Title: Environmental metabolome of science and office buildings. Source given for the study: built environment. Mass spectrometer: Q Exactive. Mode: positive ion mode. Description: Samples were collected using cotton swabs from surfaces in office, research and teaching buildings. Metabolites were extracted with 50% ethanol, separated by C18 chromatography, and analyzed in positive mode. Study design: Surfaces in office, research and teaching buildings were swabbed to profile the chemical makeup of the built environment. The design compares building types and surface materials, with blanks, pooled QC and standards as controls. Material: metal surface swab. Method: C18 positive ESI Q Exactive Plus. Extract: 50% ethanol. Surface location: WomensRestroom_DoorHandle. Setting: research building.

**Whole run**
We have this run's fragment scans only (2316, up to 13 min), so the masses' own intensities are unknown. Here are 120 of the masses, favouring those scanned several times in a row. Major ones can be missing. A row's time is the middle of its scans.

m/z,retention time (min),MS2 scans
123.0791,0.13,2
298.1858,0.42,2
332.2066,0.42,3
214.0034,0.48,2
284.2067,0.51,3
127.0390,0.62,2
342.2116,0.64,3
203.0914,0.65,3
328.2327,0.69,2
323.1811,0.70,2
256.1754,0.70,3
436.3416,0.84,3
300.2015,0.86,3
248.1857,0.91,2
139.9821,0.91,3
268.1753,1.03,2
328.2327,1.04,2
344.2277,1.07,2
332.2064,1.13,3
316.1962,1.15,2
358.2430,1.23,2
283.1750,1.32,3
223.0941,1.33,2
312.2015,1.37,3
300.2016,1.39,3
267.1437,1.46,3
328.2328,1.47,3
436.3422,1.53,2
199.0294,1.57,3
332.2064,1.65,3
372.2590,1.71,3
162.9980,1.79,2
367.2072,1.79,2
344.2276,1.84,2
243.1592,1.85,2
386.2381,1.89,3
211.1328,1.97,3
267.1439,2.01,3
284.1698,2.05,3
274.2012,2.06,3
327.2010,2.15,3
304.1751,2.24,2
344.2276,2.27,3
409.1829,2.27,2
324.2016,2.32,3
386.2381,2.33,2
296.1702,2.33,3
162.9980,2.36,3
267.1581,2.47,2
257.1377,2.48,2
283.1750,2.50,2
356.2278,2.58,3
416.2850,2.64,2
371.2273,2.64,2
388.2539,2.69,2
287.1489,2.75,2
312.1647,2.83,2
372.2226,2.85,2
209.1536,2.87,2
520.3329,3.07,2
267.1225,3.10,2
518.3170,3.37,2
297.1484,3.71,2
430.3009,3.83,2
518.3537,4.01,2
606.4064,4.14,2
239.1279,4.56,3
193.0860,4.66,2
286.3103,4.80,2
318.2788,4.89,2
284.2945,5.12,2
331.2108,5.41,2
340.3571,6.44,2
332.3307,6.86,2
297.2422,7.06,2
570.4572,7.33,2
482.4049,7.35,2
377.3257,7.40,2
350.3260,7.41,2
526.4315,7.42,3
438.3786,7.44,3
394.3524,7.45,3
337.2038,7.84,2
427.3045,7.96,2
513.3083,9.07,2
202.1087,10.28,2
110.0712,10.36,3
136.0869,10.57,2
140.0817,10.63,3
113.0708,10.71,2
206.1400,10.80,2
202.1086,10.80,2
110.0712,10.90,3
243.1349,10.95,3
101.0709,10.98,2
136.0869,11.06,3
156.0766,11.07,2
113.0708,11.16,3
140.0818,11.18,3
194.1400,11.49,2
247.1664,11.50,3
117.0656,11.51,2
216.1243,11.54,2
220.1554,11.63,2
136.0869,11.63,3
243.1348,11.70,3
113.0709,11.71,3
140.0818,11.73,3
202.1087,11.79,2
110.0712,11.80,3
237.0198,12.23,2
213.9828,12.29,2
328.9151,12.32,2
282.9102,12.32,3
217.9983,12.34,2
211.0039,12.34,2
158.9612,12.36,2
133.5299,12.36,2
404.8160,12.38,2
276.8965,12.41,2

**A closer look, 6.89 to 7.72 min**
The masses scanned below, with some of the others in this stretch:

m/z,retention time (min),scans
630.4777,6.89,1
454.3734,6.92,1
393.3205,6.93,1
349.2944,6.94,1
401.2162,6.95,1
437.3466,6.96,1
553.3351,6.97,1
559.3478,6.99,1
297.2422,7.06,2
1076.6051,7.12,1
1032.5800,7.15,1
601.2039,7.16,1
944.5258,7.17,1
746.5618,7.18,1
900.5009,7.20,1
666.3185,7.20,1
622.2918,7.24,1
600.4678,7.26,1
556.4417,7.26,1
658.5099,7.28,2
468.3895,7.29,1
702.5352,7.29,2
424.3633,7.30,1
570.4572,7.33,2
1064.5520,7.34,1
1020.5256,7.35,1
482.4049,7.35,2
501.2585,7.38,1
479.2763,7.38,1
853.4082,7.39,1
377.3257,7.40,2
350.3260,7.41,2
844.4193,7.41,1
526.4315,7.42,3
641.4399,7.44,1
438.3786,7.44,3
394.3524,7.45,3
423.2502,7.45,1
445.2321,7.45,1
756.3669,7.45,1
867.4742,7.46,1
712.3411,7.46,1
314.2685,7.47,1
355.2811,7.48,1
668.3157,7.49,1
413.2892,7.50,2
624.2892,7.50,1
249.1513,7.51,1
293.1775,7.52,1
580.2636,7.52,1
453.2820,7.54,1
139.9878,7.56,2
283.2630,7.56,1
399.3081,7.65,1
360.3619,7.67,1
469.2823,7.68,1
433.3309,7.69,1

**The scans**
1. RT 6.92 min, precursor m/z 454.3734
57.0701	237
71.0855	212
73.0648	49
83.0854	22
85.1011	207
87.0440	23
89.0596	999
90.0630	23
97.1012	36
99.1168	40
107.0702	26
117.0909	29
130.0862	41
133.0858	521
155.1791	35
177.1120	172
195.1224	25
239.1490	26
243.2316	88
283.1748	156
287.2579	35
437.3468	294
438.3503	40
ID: [M+NH4]+ of C23H48O7; a weak lead is CCCCCCCCCCCOCCOCCOCCOCCOCCOCCO or something close to it. Likely class: Organooxygen compounds.
Annotated peaks:
  437.3468 C23H49O7+
  283.1748 C12H27O7+
  243.2316 C15H31O2+
  99.1168 C7H15+
  89.0596 C4H9O2+
  85.1011 C6H13+
  73.0648 C4H9O+
  71.0855 C5H11+
  57.0701 C4H9+

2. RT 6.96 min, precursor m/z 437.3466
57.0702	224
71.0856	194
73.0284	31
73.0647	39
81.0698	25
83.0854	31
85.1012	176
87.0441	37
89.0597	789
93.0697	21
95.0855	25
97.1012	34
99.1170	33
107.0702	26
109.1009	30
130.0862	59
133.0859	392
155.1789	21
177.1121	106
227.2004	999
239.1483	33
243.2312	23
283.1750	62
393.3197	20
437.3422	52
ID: Appears at about the same time as scan 1, and together they fit one molecule, C23H48O7, as [M+NH4]+ there and [M+H]+ here. The ion is then C23H49O7+.
Ranked candidates for C23H48O7 [M+H]+:
  CCCCCCCCCCCOCCOCCOCCOCCOCCOCCO 47%
  none of these 53%
Annotated peaks:
  437.3422 C23H49O7+ precursor
  283.1750 C12H27O7+
  227.2004 C14H27O2+
  89.0597 C4H9O2+
  85.1012 C6H13+
  71.0856 C5H11+
  57.0702 C4H9+

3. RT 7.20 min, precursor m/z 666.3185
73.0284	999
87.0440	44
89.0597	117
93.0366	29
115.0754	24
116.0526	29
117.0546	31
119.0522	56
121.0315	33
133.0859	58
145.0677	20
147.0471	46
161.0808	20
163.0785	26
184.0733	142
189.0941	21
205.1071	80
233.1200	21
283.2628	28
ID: By mass alone: 89.0597 C4H9O2+, 73.0284 C3H5O2+. No confident formula. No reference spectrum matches.

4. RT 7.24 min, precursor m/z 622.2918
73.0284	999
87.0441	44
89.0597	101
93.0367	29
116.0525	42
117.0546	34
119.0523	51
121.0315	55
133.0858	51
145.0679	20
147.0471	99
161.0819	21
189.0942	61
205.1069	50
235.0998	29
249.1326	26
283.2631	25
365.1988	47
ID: By mass alone: 89.0597 C4H9O2+, 73.0284 C3H5O2+. No confident formula. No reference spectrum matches.

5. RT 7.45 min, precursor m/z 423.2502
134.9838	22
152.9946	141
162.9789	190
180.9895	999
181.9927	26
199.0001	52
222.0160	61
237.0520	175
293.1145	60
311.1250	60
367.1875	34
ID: Likely dibutyl 2-dibutoxyphosphorylbutanedioate, CCCCOC(=O)CC(C(=O)OCCCC)P(=O)(OCCCC)OCCCC (C20H39O7P, [M+H]+).
Ranked candidates for C20H39O7P [M+H]+:
  dibutyl 2-dibutoxyphosphorylbutanedioate, CCCCOC(=O)CC(C(=O)OCCCC)P(=O)(OCCCC)OCCCC 75%
  none of these 25%
Annotated peaks:
  311.1250 C12H24O7P+
  293.1145 C12H22O6P+
  237.0520 C8H14O6P+
  199.0001 C4H8O7P+
  180.9895 C4H6O6P+
  162.9789 C4H4O5P+
  152.9946 C3H6O5P+

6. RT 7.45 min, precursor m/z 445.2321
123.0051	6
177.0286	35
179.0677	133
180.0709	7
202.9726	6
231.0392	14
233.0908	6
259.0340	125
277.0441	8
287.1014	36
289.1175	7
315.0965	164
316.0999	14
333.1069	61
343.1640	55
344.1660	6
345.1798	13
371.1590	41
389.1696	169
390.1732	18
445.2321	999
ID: Elutes with scan 5, and the two masses fit one molecule, C20H39O7P, as [M+H]+ there and [M+Na]+ here. [M+Na]+ of C20H39O7P; best candidate, uncertain: dibutyl 2-dibutoxyphosphorylbutanedioate, CCCCOC(=O)CC(C(=O)OCCCC)P(=O)(OCCCC)OCCCC. Likely class: Organic phosphonic acids and derivatives.
Ranked candidates for C20H39O7P [M+Na]+:
  dibutyl 2-dibutoxyphosphorylbutanedioate, CCCCOC(=O)CC(C(=O)OCCCC)P(=O)(OCCCC)OCCCC 54%
  CC(C)COC(=O)CC(C(=O)OCC(C)C)P(=O)(OCC(C)C)OCC(C)C (in silico) 6%
  none of these 40%
Annotated peaks:
  445.2321 C20H39NaO7P+ precursor
  389.1696 C16H31NaO7P+
  371.1590 C16H29NaO6P+
  345.1798 C15H31NaO5P+
  343.1640 C15H29NaO5P+
  333.1069 C12H23NaO7P+
  315.0965 C12H21NaO6P+
  289.1175 C11H23NaO5P+
  287.1014 C11H21NaO5P+
  277.0441 C8H15NaO7P+
  259.0340 C8H13NaO6P+
  231.0392 C7H13NaO5P+
  179.0677 C8H12NaO3+
  177.0286 C4H11NaO4P+

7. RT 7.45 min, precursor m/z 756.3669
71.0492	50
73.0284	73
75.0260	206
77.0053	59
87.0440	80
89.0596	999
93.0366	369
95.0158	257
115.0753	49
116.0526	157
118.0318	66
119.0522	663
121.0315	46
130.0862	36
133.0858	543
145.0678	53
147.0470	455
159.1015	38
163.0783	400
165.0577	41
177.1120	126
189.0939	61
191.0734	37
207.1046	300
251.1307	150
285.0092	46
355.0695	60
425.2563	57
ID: By mass alone: 89.0596 C4H9O2+, 87.0440 C4H7O2+, 73.0284 C3H5O2+. Possible markers: 89.0596 (polyethylene glycol unit). No confident formula. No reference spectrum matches.

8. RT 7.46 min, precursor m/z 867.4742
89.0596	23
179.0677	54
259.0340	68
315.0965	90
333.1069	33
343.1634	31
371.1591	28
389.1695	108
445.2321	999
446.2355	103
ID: Comes out with scan 5, and the two masses fit one molecule, C20H39O7P, as [M+H]+ there and [2M+Na]+ here. The ion is then C40H78NaO14P2+.
Annotated peaks:
  445.2321 C20H39NaO7P+
  389.1695 C16H31NaO7P+
  315.0965 C12H21NaO6P+
  259.0340 C8H13NaO6P+
  179.0677 C8H12NaO3+

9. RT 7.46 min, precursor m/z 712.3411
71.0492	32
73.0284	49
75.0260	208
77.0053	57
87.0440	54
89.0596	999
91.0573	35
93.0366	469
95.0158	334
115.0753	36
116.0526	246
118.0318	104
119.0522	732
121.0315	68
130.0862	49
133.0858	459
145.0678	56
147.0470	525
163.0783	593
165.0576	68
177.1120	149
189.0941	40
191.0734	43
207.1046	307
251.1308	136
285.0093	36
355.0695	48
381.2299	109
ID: By mass alone: 89.0596 C4H9O2+, 87.0440 C4H7O2+. Possible markers: 89.0596 (polyethylene glycol unit). No confident formula. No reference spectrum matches.

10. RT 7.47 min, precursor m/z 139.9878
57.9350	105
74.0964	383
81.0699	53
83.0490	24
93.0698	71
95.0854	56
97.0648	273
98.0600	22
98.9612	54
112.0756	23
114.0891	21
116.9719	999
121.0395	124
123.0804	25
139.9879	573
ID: Reads as inorganic or metal-containing ion. A better scan would help confirm this.

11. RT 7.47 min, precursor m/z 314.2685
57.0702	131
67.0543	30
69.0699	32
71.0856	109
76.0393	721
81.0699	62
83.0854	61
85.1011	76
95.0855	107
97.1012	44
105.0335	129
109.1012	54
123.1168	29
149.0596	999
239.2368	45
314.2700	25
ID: The ion is C18H36NO3+. Likely class: Carboxylic acids and derivatives.
Annotated peaks:
  314.2700 C18H36NO3+ precursor
  239.2368 C16H31O+
  109.1012 C8H13+
  105.0335 C7H5O+
  97.1012 C7H13+
  95.0855 C7H11+
  85.1011 C6H13+
  83.0854 C6H11+
  81.0699 C6H9+
  76.0393 C2H6NO2+
  71.0856 C5H11+
  57.0702 C4H9+

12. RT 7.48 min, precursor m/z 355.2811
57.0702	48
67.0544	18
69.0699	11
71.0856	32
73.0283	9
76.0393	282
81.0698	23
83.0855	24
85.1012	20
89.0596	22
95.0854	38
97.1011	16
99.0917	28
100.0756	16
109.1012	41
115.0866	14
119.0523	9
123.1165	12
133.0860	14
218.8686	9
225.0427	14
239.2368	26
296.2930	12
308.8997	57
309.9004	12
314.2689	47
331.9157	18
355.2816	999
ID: Tentative composition C19H40NaO4+. A better scan would help confirm this.

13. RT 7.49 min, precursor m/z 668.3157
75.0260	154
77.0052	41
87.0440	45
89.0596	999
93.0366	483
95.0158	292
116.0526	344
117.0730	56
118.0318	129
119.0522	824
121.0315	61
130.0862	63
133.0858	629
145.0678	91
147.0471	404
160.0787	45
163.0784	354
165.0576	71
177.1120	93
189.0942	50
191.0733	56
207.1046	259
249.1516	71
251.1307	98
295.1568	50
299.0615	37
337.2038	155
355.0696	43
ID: By mass alone: 130.0862 C6H12NO2+, 89.0596 C4H9O2+. Possible markers: 89.0596 (polyethylene glycol unit). No confident formula. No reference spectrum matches.

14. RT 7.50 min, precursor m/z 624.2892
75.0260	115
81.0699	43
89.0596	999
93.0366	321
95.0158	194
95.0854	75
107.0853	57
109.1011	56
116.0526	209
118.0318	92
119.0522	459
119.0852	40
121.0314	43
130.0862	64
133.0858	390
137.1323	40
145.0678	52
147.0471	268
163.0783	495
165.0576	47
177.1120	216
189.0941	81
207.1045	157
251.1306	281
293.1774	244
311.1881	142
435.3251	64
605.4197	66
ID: By mass alone: 130.0862 C6H12NO2+, 109.1011 C8H13+, 107.0853 C8H11+, 95.0854 C7H11+, 89.0596 C4H9O2+. Possible markers: 89.0596 (polyethylene glycol unit). No confident formula. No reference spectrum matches.

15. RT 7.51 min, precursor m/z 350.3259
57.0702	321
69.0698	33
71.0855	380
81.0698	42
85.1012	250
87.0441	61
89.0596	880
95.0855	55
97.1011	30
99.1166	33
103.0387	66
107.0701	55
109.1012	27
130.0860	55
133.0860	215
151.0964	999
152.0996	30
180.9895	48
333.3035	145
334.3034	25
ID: [M+NH4]+ of C19H40O4; a weak lead is 2-[2-(2-tridecoxyethoxy)ethoxy]ethanol, CCCCCCCCCCCCCOCCOCCOCCO or something close to it. Likely class: Organooxygen compounds.
Annotated peaks:
  151.0964 C6H15O4+
  107.0701 C4H11O3+
  103.0387 C4H7O3+
  95.0855 C7H11+
  87.0441 C4H7O2+
  85.1012 C6H13+
  81.0698 C6H9+
  71.0855 C5H11+
  57.0702 C4H9+

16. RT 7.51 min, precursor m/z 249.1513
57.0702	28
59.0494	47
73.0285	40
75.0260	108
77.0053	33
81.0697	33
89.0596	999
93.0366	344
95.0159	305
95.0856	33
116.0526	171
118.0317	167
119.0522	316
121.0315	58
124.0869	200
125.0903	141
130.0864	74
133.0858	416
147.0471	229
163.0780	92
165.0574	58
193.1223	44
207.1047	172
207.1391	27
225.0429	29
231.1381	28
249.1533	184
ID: Mass differences fit C3H6 to 207.1047. Candidate ion formulas, none certain: C12H25O3S+ 0.75. If right, neutral C12H24O3S, [M+H]+. Under C12H25O3S+: fragments: 207.1047 C9H19O3S+, 165.0574 C6H13O3S+, 163.0780 C7H15O2S+, 147.0471 C6H11O2S+, 121.0315 C4H9O2S+, 119.0522 C5H11OS+, 95.0159 C2H7O2S+, 93.0366 C3H9OS+, 75.0260 C3H7S+, 73.0285 C3H5O2+, 59.0494 C3H7O+. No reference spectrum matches.

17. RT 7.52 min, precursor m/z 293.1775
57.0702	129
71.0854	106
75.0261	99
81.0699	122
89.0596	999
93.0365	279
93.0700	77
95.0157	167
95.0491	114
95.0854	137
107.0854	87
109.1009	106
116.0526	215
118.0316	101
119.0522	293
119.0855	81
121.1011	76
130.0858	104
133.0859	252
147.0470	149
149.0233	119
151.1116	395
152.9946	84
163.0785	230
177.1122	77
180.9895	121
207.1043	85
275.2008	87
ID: Tentative composition C17H25O4+.
Annotated peaks:
  151.1116 C10H15O+
  149.0233 C8H5O3+
  121.1011 C9H13+
  119.0855 C9H11+
  109.1009 C8H13+
  107.0854 C8H11+
  95.0854 C7H11+
  95.0491 C6H7O+
  93.0700 C7H9+
  81.0699 C6H9+
  71.0854 C5H11+
  57.0702 C4H9+

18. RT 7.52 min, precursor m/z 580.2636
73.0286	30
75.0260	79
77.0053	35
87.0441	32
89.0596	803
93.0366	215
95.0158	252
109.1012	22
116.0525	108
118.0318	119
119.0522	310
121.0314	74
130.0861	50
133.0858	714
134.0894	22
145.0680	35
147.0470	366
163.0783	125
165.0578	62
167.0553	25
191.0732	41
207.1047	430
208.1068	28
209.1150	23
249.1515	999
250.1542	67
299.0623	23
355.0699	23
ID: By mass alone: 89.0596 C4H9O2+. Possible markers: 89.0596 (polyethylene glycol unit). No confident formula. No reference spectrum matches.

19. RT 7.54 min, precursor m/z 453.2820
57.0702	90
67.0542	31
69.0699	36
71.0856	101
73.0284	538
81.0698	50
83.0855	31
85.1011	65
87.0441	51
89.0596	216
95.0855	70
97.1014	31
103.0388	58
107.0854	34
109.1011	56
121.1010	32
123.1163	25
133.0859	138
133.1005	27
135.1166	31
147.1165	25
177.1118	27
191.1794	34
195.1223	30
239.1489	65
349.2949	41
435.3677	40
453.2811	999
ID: Tentative composition C23H42NaO7+.
Annotated peaks:
  453.2811 C23H42NaO7+ precursor
  349.2949 C19H41O5+
  239.1489 C10H23O6+
  195.1223 C8H19O5+
  191.1794 C14H23+
  147.1165 C11H15+
  135.1166 C10H15+
  123.1163 C9H15+
  121.1010 C9H13+
  109.1011 C8H13+
  107.0854 C8H11+
  103.0388 C4H7O3+
  97.1014 C7H13+
  95.0855 C7H11+
  89.0596 C4H9O2+
  87.0441 C4H7O2+
  85.1011 C6H13+
  83.0855 C6H11+
  81.0698 C6H9+
  73.0284 C3H5O2+
  71.0856 C5H11+
  69.0699 C5H9+
  67.0542 C5H7+
  57.0702 C4H9+

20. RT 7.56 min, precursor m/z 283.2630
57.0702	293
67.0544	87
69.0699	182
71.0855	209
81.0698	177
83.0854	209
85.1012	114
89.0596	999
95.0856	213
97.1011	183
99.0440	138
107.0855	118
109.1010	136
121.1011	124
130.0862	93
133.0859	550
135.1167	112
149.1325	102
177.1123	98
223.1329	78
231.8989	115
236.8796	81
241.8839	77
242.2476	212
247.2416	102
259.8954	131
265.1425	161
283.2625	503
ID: A weak lead: FA 18:1, C18H34O2, [M+H]+.
Annotated peaks:
  283.2625 C18H35O2+ precursor
  247.2416 C18H31+
  149.1325 C11H17+
  135.1167 C10H15+
  121.1011 C9H13+
  109.1010 C8H13+
  107.0855 C8H11+
  99.0440 C5H7O2+
  97.1011 C7H13+
  95.0856 C7H11+
  85.1012 C6H13+
  83.0854 C6H11+
  81.0698 C6H9+
  71.0855 C5H11+
  69.0699 C5H9+
  67.0544 C5H7+
  57.0702 C4H9+

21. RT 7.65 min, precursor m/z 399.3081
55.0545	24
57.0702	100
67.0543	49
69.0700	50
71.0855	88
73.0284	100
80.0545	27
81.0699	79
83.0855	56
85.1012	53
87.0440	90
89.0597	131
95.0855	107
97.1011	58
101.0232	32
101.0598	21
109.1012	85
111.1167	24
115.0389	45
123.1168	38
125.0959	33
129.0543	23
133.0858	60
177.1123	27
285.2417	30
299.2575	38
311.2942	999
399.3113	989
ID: By mass alone: 109.1012 C8H13+, 97.1011 C7H13+, 95.0855 C7H11+, 89.0597 C4H9O2+, 87.0440 C4H7O2+, 85.1012 C6H13+, 83.0855 C6H11+, 81.0699 C6H9+, 73.0284 C3H5O2+, 71.0855 C5H11+, 57.0702 C4H9+. Candidate ion formulas, none certain: C21H44NaO5+ 0.09. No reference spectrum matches.

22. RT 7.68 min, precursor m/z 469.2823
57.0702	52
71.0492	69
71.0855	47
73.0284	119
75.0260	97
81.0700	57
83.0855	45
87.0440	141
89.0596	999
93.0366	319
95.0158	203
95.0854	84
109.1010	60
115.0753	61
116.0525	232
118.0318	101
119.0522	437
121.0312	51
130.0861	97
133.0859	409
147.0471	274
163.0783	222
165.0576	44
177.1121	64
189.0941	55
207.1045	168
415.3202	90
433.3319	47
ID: By mass alone: 130.0861 C6H12NO2+, 115.0753 C6H11O2+, 109.1010 C8H13+, 95.0854 C7H11+, 89.0596 C4H9O2+, 87.0440 C4H7O2+, 81.0700 C6H9+, 73.0284 C3H5O2+, 71.0492 C4H7O+, 57.0702 C4H9+. Possible markers: 89.0596 (polyethylene glycol unit). Candidate ion formulas, none certain: C22H45O8S+ 0.12. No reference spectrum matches.

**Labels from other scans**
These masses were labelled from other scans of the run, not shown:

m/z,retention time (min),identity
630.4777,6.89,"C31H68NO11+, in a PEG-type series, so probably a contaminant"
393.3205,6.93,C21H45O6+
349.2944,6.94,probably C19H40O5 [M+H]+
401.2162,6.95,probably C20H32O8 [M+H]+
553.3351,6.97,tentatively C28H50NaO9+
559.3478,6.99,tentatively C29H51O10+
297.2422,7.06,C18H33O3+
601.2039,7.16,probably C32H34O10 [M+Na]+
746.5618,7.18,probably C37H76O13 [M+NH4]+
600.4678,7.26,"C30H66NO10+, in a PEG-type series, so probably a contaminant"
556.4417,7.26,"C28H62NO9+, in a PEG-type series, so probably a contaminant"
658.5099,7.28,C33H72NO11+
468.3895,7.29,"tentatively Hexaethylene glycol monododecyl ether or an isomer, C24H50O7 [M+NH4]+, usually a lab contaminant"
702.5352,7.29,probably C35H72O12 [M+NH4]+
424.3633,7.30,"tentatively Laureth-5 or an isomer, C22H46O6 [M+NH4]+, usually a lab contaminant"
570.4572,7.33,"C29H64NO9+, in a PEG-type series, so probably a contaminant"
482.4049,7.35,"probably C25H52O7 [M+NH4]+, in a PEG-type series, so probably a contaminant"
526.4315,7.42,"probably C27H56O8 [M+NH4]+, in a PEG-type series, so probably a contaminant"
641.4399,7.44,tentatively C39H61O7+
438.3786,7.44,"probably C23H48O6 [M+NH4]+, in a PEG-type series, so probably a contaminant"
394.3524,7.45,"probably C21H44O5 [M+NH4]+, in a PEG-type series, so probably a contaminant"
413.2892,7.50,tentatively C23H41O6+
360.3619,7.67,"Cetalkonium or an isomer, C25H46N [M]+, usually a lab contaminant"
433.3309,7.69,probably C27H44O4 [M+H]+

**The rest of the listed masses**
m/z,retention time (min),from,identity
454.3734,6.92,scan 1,"tentatively CCCCCCCCCCCOCCOCCOCCOCCOCCOCCO or an isomer, C23H48O7 [M+NH4]+, usually a lab contaminant"
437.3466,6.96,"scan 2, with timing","probably [M+H]+ of the molecule that gives 454.3734 (tentatively CCCCCCCCCCCOCCOCCOCCOCCOCCOCCO or an isomer), usually a lab contaminant"
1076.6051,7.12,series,"probably a PEG-type polymer or detergent, one of a series 44.026 Da apart in neutral mass"
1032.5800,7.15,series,"probably a PEG-type polymer or detergent, one of a series 44.026 Da apart in neutral mass"
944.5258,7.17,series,"probably a PEG-type polymer or detergent, one of a series 44.026 Da apart in neutral mass"
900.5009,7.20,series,"probably a PEG-type polymer or detergent, one of a series 44.026 Da apart in neutral mass"
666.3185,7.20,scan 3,unassigned
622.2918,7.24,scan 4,unassigned
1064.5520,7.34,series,"probably a PEG-type polymer or detergent, one of a series 44.026 Da apart in neutral mass"
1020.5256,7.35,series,"probably a PEG-type polymer or detergent, one of a series 44.026 Da apart in neutral mass"
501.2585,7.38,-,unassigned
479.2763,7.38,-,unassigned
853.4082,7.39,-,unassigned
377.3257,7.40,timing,"probably [M+H]+ of the molecule that gives 394.3524 (C21H44O5), in a PEG-type series, so probably a contaminant"
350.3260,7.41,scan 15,"tentatively 2-[2-(2-tridecoxyethoxy)ethoxy]ethanol or an isomer, C19H40O4 [M+NH4]+, usually a lab contaminant"
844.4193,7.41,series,"probably a PEG-type polymer or detergent, one of a series 44.026 Da apart in neutral mass"
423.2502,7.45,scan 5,"likely dibutyl 2-dibutoxyphosphorylbutanedioate, C20H39O7P [M+H]+, usually a lab contaminant"
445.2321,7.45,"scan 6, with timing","probably [M+Na]+ of the molecule that gives 423.2502 (likely dibutyl 2-dibutoxyphosphorylbutanedioate), usually a lab contaminant"
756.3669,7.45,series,"probably a PEG-type polymer or detergent, one of a series 44.026 Da apart in neutral mass"
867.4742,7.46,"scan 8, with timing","probably [2M+Na]+ of the molecule that gives 423.2502 (likely dibutyl 2-dibutoxyphosphorylbutanedioate), usually a lab contaminant"
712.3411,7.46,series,"probably a PEG-type polymer or detergent, one of a series 44.026 Da apart in neutral mass"
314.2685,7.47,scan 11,C18H36NO3+
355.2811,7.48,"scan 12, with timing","probably [M+Na]+ of the molecule that gives 350.3260 (tentatively 2-[2-(2-tridecoxyethoxy)ethoxy]ethanol or an isomer), usually a lab contaminant"
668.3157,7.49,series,"probably a PEG-type polymer or detergent, one of a series 44.026 Da apart in neutral mass"
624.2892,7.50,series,"probably a PEG-type polymer or detergent, one of a series 44.026 Da apart in neutral mass"
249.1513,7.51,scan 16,unassigned
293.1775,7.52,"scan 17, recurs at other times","tentatively C17H25O4+ (perhaps background, or a peak's tail)"
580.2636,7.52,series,"probably a PEG-type polymer or detergent, one of a series 44.026 Da apart in neutral mass"
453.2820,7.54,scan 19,tentatively C23H42NaO7+
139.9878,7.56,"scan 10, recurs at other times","probably an inorganic or metal-containing ion (perhaps background, or a peak's tail)"
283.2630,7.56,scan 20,"tentatively FA 18:1, C18H34O2 [M+H]+"
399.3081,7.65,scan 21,unassigned
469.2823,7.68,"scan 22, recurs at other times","unassigned (perhaps background, or a peak's tail)"

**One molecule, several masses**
- At 6.92 min, 2 masses probably come from one molecule, tentatively CCCCCCCCCCCOCCOCCOCCOCCOCCOCCO or an isomer (C23H48O7), usually a lab contaminant: 454.3734 [M+NH4]+ and 437.3466 [M+H]+.
- At 7.41 min, 2 masses probably come from one molecule, tentatively 2-[2-(2-tridecoxyethoxy)ethoxy]ethanol or an isomer (C19H40O4), usually a lab contaminant: 350.3260 [M+NH4]+ and 355.2811 [M+Na]+.
- At 7.45 min, 2 masses probably come from one molecule, C21H44O5, in a PEG-type series, so probably a contaminant: 394.3524 [M+NH4]+ and 377.3257 [M+H]+.
- At 7.45 min, 3 masses probably come from one molecule, likely dibutyl 2-dibutoxyphosphorylbutanedioate (C20H39O7P), usually a lab contaminant: 423.2502 [M+H]+, 445.2321 [M+Na]+ and 867.4742 [2M+Na]+.